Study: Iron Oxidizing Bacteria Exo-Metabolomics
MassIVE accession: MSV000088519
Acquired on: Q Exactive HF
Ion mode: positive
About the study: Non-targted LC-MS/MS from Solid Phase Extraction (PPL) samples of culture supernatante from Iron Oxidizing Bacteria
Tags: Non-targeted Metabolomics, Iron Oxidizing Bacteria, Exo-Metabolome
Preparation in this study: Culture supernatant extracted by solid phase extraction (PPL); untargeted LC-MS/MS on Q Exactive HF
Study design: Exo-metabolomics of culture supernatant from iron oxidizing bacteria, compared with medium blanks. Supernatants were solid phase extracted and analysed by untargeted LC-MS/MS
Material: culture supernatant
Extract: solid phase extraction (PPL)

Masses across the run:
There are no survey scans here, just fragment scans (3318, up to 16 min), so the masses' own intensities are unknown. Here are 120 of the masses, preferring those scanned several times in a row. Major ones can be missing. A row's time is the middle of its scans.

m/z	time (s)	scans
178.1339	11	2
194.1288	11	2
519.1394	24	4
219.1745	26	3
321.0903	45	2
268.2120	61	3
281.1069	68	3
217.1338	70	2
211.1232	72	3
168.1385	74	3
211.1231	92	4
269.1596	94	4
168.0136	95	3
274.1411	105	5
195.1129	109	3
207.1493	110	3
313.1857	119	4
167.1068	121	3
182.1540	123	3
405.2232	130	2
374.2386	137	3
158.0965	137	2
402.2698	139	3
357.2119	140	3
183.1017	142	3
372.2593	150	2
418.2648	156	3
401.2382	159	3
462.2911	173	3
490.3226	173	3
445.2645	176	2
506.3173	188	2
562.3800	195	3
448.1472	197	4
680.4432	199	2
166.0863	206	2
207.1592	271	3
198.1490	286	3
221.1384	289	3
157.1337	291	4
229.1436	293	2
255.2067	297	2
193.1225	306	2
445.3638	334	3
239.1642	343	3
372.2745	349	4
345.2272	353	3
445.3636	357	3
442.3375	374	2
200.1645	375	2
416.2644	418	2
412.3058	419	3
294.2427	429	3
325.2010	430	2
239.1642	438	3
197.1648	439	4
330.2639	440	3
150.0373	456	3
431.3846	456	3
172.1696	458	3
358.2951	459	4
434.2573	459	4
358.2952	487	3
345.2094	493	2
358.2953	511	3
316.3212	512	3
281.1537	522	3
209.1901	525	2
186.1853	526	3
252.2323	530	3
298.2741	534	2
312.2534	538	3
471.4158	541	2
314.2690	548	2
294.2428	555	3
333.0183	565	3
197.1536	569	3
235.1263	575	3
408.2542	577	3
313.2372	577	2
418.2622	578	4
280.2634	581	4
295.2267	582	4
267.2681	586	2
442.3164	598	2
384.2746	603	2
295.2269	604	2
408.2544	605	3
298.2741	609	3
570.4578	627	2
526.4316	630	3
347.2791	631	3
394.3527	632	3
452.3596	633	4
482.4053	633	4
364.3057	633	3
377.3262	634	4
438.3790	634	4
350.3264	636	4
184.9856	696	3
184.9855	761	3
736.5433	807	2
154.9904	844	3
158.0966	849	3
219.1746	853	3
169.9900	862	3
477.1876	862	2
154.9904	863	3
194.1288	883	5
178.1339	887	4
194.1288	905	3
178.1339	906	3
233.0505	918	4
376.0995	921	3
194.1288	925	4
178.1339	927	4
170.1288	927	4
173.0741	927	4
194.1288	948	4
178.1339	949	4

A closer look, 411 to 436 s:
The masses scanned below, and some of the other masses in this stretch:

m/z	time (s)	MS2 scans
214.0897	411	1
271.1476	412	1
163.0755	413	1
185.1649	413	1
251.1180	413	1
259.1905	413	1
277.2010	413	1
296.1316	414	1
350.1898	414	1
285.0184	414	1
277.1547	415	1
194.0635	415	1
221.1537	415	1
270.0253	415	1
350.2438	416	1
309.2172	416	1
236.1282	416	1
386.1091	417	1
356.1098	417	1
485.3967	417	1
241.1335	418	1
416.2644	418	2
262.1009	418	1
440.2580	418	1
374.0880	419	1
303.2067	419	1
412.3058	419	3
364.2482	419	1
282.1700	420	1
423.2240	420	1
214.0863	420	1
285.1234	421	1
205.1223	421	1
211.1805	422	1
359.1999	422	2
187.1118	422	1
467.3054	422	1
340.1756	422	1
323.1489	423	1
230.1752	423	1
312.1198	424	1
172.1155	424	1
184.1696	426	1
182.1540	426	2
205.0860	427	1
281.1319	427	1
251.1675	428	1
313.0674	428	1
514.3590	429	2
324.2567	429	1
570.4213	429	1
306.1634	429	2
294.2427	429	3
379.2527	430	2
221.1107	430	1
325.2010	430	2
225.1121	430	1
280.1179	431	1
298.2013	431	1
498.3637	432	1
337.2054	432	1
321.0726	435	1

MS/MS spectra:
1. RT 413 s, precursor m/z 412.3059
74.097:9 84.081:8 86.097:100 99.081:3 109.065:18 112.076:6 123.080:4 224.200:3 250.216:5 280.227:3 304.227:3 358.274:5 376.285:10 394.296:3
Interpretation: C23H42NO5+; most likely C23H41NO5 as [M+H]+. No structure assigned. Confidence 0.77.
Peaks:
376.285 C23H38NO3+ loss of 2 H2O
123.080 C8H11O+
112.076 C6H10NO+
109.065 C7H9O+
86.097 C5H12N+
84.081 C5H10N+
74.097 C4H12N+

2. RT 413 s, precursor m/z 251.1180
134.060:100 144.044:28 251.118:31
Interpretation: C16H15N2O+; most likely C16H14N2O as [M+H]+. No structure assigned. Confidence 0.99.
Ranked candidates for C16H14N2O [M+H]+:
1H-indol-3-yl-[4-(methylamino)phenyl]methanone, CNc1ccc(C(=O)c2c[nH]c3ccccc23)cc1: 0.26
none of these: 0.74
Peaks:
251.118 C16H15N2O+ (precursor)
144.044 C9H6NO+
134.060 C8H8NO+

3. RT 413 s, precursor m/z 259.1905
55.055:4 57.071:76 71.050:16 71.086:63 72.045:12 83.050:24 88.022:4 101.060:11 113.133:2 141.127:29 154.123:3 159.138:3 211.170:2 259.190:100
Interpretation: Ion formula C14H27O4+; adduct and structure open. Confidence 1.00. Class: Fatty Acyls.
Peaks:
259.190 C14H27O4+ (precursor)
141.127 C9H17O+
101.060 C5H9O2+
83.050 C5H7O+
71.086 C5H11+
71.050 C4H7O+
57.071 C4H9+
55.055 C4H7+

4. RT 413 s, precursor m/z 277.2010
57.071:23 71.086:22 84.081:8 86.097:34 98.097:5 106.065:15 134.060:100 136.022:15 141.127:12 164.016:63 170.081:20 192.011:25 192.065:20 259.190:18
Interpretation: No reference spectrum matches. No confident formula. Mass differences fit H2O to 259.190. By mass alone: 141.127 C9H17O+, 134.060 C8H8NO+, 106.065 C7H8N+, 98.097 C6H12N+, 86.097 C5H12N+, 84.081 C5H10N+, 71.086 C5H11+.

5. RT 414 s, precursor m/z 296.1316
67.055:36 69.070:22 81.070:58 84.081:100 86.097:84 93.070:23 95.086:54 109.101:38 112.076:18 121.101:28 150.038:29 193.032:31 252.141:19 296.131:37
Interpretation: Tentative composition C15H22NO3S+. Confidence 0.84.
Peaks:
296.131 C15H22NO3S+ (precursor)
193.032 C10H9O2S+
150.038 C8H8NS+
121.101 C9H13+
112.076 C6H10NO+
109.101 C8H13+
95.086 C7H11+
93.070 C7H9+
86.097 C5H12N+
84.081 C5H10N+
81.070 C6H9+
69.070 C5H9+
67.055 C5H7+

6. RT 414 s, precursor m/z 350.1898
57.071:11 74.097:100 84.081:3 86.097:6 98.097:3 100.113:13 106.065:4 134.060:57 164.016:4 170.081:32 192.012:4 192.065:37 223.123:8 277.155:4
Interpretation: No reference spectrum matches. No confident formula. By mass alone: 134.060 C8H8NO+, 100.113 C6H14N+, 86.097 C5H12N+, 74.097 C4H12N+.

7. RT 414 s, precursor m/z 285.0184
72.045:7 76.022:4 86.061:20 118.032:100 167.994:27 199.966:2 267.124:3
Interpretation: Best structure, with high confidence: 2-(Morpholinodithio)benzothiazole, c1ccc2sc(SSN3CCOCC3)nc2c1 (C11H12N2OS3, [M+H]+). Confidence 0.92. Class: Benzothiazoles.
Ranked candidates for C11H12N2OS3 [M+H]+:
2-(Morpholinodithio)benzothiazole, c1ccc2sc(SSN3CCOCC3)nc2c1: 0.92
none of these: 0.08
Peaks:
167.994 C7H6NS2+ from *Sc1nc2ccccc2s1
118.032 C4H8NOS+ from *SN1CCOCC1
86.061 C4H8NO+ from *N1CCOCC1
72.045 C3H6NO+

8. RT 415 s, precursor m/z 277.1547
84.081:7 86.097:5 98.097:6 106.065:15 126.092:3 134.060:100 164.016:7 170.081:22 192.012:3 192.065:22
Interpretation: C15H21N2O3+; most likely C15H20N2O3 as [M+H]+. No structure assigned. Confidence 0.99.
Ranked candidates for C15H20N2O3 [M+H]+:
CN(C(=O)OCC(=O)N1CCCCC1)c1ccccc1 (in silico): 0.14
none of these: 0.86
Peaks:
192.065 C10H10NO3+ loss of C5H11N
170.081 C8H12NO3+
134.060 C8H8NO+
106.065 C7H8N+
98.097 C6H12N+
86.097 C5H12N+
84.081 C5H10N+

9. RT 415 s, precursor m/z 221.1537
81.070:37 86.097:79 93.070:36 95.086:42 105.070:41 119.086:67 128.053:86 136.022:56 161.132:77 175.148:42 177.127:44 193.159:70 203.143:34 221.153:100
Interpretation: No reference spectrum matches. No confident formula. Mass differences fit H2O to 203.143, CO to 193.159, CH2O2 to 175.148, C2H4O2 to 161.132. By mass alone: 119.086 C9H11+, 105.070 C8H9+, 95.086 C7H11+, 93.070 C7H9+, 86.097 C5H12N+, 81.070 C6H9+.

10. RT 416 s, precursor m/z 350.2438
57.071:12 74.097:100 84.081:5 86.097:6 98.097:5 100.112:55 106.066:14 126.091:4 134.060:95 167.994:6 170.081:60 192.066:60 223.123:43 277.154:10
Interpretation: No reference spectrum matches. No confident formula. By mass alone: 134.060 C8H8NO+, 106.066 C7H8N+, 100.112 C6H14N+, 86.097 C5H12N+, 74.097 C4H12N+.

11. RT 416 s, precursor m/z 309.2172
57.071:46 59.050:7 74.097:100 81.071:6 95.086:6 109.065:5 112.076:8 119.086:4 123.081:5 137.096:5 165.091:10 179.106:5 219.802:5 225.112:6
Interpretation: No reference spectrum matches. No confident formula. By mass alone: 123.081 C8H11O+, 112.076 C6H10NO+, 95.086 C7H11+, 81.071 C6H9+, 74.097 C4H12N+, 59.050 C3H7O+.

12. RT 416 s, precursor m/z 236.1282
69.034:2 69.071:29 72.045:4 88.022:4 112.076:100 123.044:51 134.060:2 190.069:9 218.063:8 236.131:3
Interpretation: C13H18NO3+; most likely C13H17NO3 as [M+H]+. No structure assigned. Confidence 0.86.
Peaks:
236.131 C13H18NO3+ (precursor)
123.044 C7H7O2+
112.076 C6H10NO+
72.045 C3H6NO+
69.071 C5H9+

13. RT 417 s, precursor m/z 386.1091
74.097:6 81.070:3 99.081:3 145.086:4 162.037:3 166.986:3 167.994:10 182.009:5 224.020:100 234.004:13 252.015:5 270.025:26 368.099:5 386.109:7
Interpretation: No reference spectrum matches. Formula candidates: C16H20NO10+, score 0.80. Assuming C16H20NO10+: assigned ions: 368.099 C16H18NO9+, 270.025 C10H8NO8+, 252.015 C10H6NO7+, 224.020 C9H6NO6+, 182.009 C7H4NO5+, 145.086 C7H13O3+, 74.097 C4H12N+.

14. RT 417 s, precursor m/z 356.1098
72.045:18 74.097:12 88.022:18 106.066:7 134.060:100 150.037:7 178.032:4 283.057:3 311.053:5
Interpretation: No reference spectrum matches. Formula candidates: C15H22N3O3S2+, score 0.73. If right, neutral C15H21N3O3S2, [M+H]+. Assuming C15H22N3O3S2+: fragments: 311.053 C13H15N2O3S2+, 150.037 C8H8NS+, 134.060 C8H8NO+, 106.066 C7H8N+, 88.022 C3H6NS+, 74.097 C4H12N+, 72.045 C3H6NO+.

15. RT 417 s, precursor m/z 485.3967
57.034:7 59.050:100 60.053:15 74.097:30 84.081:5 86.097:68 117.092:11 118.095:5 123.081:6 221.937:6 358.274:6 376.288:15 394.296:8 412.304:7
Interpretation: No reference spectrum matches. No confident formula. By mass alone: 123.081 C8H11O+, 117.092 C6H13O2+, 86.097 C5H12N+, 84.081 C5H10N+, 74.097 C4H12N+, 59.050 C3H7O+.

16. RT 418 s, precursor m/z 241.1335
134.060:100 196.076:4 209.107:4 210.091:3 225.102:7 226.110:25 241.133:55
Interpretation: C15H17N2O+; most likely C15H16N2O as [M+H]+. No structure assigned. Confidence 0.94. Class: Benzene and substituted derivatives.
Ranked candidates for C15H16N2O [M+H]+:
bis[4-(methylamino)phenyl]methanone, CNc1ccc(C(=O)c2ccc(NC)cc2)cc1: 0.46
1,3-Dimethyl-1,3-diphenylurea, CN(C(=O)N(C)c1ccccc1)c1ccccc1: 0.04
none of these: 0.50
Peaks:
241.133 C15H17N2O+ (precursor)
226.110 C14H14N2O+•
225.102 C14H13N2O+ loss of CH4
134.060 C8H8NO+

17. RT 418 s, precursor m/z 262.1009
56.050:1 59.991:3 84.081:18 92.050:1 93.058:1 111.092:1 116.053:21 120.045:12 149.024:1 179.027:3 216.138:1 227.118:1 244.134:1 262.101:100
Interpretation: C13H16N3OS+; most likely C13H15N3OS as [M+H]+. No structure assigned. Confidence 0.95.
Peaks:
262.101 C13H16N3OS+ (precursor)
179.027 C8H7N2OS+ loss of C5H9N
120.045 C7H6NO+
116.053 C5H10NS+
111.092 C6H11N2+
92.050 C6H6N+
84.081 C5H10N+
59.991 CH2NS+

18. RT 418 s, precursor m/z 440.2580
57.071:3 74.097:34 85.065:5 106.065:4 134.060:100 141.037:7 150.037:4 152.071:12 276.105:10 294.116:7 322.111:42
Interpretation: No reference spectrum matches. Formula candidates: C22H38N3O4S+, score 0.53. If right, neutral C22H37N3O4S, [M+H]+. Assuming C22H38N3O4S+: fragments: 294.116 C15H20NO3S+, 152.071 C8H10NO2+, 150.037 C8H8NS+, 141.037 C7H9OS+, 134.060 C8H8NO+, 85.065 C5H9O+, 74.097 C4H12N+.

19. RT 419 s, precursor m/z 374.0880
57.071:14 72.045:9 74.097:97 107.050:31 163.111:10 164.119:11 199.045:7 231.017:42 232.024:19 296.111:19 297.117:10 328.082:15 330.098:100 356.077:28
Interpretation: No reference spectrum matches. Formula candidates: C18H16NO8+, score 0.85. If right, neutral C18H15NO8, [M+H]+. Assuming C18H16NO8+: peaks explained: 356.077 C18H14NO7+, 330.098 C17H16NO6+, 328.082 C17H14NO6+, 232.024 C11H6NO5+, 107.050 C7H7O+, 72.045 C3H6NO+, 57.071 C4H9+.

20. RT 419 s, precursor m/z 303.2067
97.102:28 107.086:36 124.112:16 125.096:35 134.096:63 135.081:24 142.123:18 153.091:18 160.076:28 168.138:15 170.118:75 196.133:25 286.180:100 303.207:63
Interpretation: Ion formula C18H27N2O2+; adduct and structure open. Confidence 0.97.
Peaks:
303.207 C18H27N2O2+ (precursor)
196.133 C11H18NO2+
170.118 C9H16NO2+
168.138 C10H18NO+
160.076 C10H10NO+
153.091 C9H13O2+
142.123 C8H16NO+
135.081 C9H11O+
134.096 C9H12N+
125.096 C8H13O+
124.112 C8H14N+
107.086 C8H11+
97.102 C7H13+

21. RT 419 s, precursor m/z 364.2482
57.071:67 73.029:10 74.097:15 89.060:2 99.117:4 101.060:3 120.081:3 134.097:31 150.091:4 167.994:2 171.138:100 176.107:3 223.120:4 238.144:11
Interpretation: Ion formula C21H34NO4+; adduct and structure open. Confidence 0.98.
Peaks:
238.144 C13H20NO3+
171.138 C10H19O2+
150.091 C9H12NO+
134.097 C9H12N+
74.097 C4H12N+
73.029 C3H5O2+
57.071 C4H9+

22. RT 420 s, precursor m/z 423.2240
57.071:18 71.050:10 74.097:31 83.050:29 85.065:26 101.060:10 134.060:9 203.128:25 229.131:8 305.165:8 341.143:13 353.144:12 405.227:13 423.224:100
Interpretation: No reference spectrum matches. Formula candidates: C20H31N4O6+, score 0.13. By mass alone: 101.060 C5H9O2+, 85.065 C5H9O+, 83.050 C5H7O+, 74.097 C4H12N+, 71.050 C4H7O+, 57.071 C4H9+.

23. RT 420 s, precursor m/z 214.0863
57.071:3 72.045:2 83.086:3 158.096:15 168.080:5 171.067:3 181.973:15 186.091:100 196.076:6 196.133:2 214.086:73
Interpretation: Ion formula C13H12NO2+; adduct and structure open. Confidence 1.00.
Peaks:
214.086 C13H12NO2+ (precursor)
196.076 C13H10NO+ loss of H2O
186.091 C12H12NO+ loss of CO
168.080 C12H10N+ loss of CH2O2
158.096 C11H12N+ loss of C2O2

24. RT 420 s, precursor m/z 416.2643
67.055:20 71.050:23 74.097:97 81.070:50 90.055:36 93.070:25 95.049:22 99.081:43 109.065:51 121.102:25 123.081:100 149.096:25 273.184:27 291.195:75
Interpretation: Ion formula C21H38NO7+; adduct and structure open. Confidence 1.00.
Peaks:
149.096 C10H13O+
123.081 C8H11O+
121.102 C9H13+
109.065 C7H9O+
99.081 C6H11O+
95.049 C6H7O+
93.070 C7H9+
90.055 C3H8NO2+
81.070 C6H9+
74.097 C4H12N+
71.050 C4H7O+
67.055 C5H7+

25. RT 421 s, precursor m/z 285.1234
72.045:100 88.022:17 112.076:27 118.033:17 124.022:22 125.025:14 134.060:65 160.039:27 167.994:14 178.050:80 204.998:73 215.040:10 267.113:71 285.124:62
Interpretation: Ion formula C16H17N2O3+; adduct and structure open. Confidence 0.98.
Peaks:
285.124 C16H17N2O3+ (precursor)
267.113 C16H15N2O2+ loss of H2O
178.050 C9H8NO3+
160.039 C9H6NO2+
134.060 C8H8NO+
112.076 C6H10NO+
72.045 C3H6NO+

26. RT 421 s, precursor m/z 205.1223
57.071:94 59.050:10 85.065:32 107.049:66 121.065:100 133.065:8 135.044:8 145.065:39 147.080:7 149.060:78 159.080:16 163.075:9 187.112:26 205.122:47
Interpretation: Ion formula C13H17O2+; adduct and structure open. Confidence 1.00.
Peaks:
205.122 C13H17O2+ (precursor)
187.112 C13H15O+ loss of H2O
163.075 C10H11O2+ loss of C3H6
159.080 C11H11O+ loss of C2H6O
149.060 C9H9O2+ loss of C4H8
147.080 C10H11O+ loss of C3H6O
145.065 C10H9O+ loss of C3H8O
135.044 C8H7O2+ loss of C5H10
133.065 C9H9O+ loss of C4H8O
121.065 C8H9O+ loss of C5H8O
107.049 C7H7O+ loss of C6H10O
85.065 C5H9O+
59.050 C3H7O+
57.071 C4H9+

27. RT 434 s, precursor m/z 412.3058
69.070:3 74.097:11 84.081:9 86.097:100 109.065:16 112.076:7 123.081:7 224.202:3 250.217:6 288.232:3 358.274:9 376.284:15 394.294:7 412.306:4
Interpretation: C23H42NO5+; most likely C23H41NO5 as [M+H]+. No structure assigned. Confidence 0.76.
Peaks:
412.306 C23H42NO5+ (precursor)
250.217 C16H28NO+
123.081 C8H11O+
112.076 C6H10NO+
109.065 C7H9O+
86.097 C5H12N+
84.081 C5H10N+
74.097 C4H12N+

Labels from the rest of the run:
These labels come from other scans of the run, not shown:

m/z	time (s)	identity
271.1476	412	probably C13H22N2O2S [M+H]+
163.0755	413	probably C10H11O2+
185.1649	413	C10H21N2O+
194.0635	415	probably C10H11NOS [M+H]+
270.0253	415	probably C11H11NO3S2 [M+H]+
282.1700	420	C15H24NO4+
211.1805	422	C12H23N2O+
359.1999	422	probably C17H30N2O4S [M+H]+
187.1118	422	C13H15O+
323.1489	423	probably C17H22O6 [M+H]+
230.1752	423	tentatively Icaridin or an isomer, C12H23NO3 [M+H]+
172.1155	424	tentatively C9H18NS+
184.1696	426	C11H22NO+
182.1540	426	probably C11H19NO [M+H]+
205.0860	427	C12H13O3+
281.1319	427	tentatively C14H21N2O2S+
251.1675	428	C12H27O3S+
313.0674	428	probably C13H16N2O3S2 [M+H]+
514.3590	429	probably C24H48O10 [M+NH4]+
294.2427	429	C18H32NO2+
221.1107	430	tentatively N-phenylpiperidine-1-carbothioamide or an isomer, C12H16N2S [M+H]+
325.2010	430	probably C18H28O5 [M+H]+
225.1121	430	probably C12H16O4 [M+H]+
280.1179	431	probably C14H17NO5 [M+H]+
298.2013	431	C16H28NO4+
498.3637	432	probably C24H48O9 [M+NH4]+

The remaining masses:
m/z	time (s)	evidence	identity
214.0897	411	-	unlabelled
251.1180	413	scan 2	probably C16H14N2O [M+H]+
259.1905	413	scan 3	C14H27O4+
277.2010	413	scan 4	unlabelled
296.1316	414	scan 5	tentatively C15H22NO3S+
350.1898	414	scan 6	unlabelled
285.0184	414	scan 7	2-(Morpholinodithio)benzothiazole, C11H12N2OS3 [M+H]+, usually a lab contaminant
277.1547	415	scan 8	probably C15H20N2O3 [M+H]+
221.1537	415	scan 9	unlabelled
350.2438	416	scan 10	unlabelled
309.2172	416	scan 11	unlabelled
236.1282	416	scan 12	probably C13H17NO3 [M+H]+
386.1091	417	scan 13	unlabelled
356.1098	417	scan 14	unlabelled
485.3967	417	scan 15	unlabelled
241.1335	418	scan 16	probably C15H16N2O [M+H]+
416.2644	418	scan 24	C21H38NO7+
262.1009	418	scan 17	probably C13H15N3OS [M+H]+
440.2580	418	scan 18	unlabelled
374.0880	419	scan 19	unlabelled
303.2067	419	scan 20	C18H27N2O2+
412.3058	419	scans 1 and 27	probably C23H41NO5 [M+H]+
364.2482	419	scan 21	C21H34NO4+
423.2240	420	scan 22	unlabelled
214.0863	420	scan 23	C13H12NO2+
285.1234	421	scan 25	C16H17N2O3+
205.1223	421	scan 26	C13H17O2+
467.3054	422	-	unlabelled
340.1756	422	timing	probably [M+NH4]+ of the molecule that gives 323.1489 (C17H22O6)
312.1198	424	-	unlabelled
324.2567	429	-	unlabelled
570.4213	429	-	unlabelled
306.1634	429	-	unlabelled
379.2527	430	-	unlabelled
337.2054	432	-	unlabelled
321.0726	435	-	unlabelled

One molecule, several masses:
- At 423 s, 2 masses probably come from one molecule, C17H22O6: 323.1489 [M+H]+ and 340.1756 [M+NH4]+.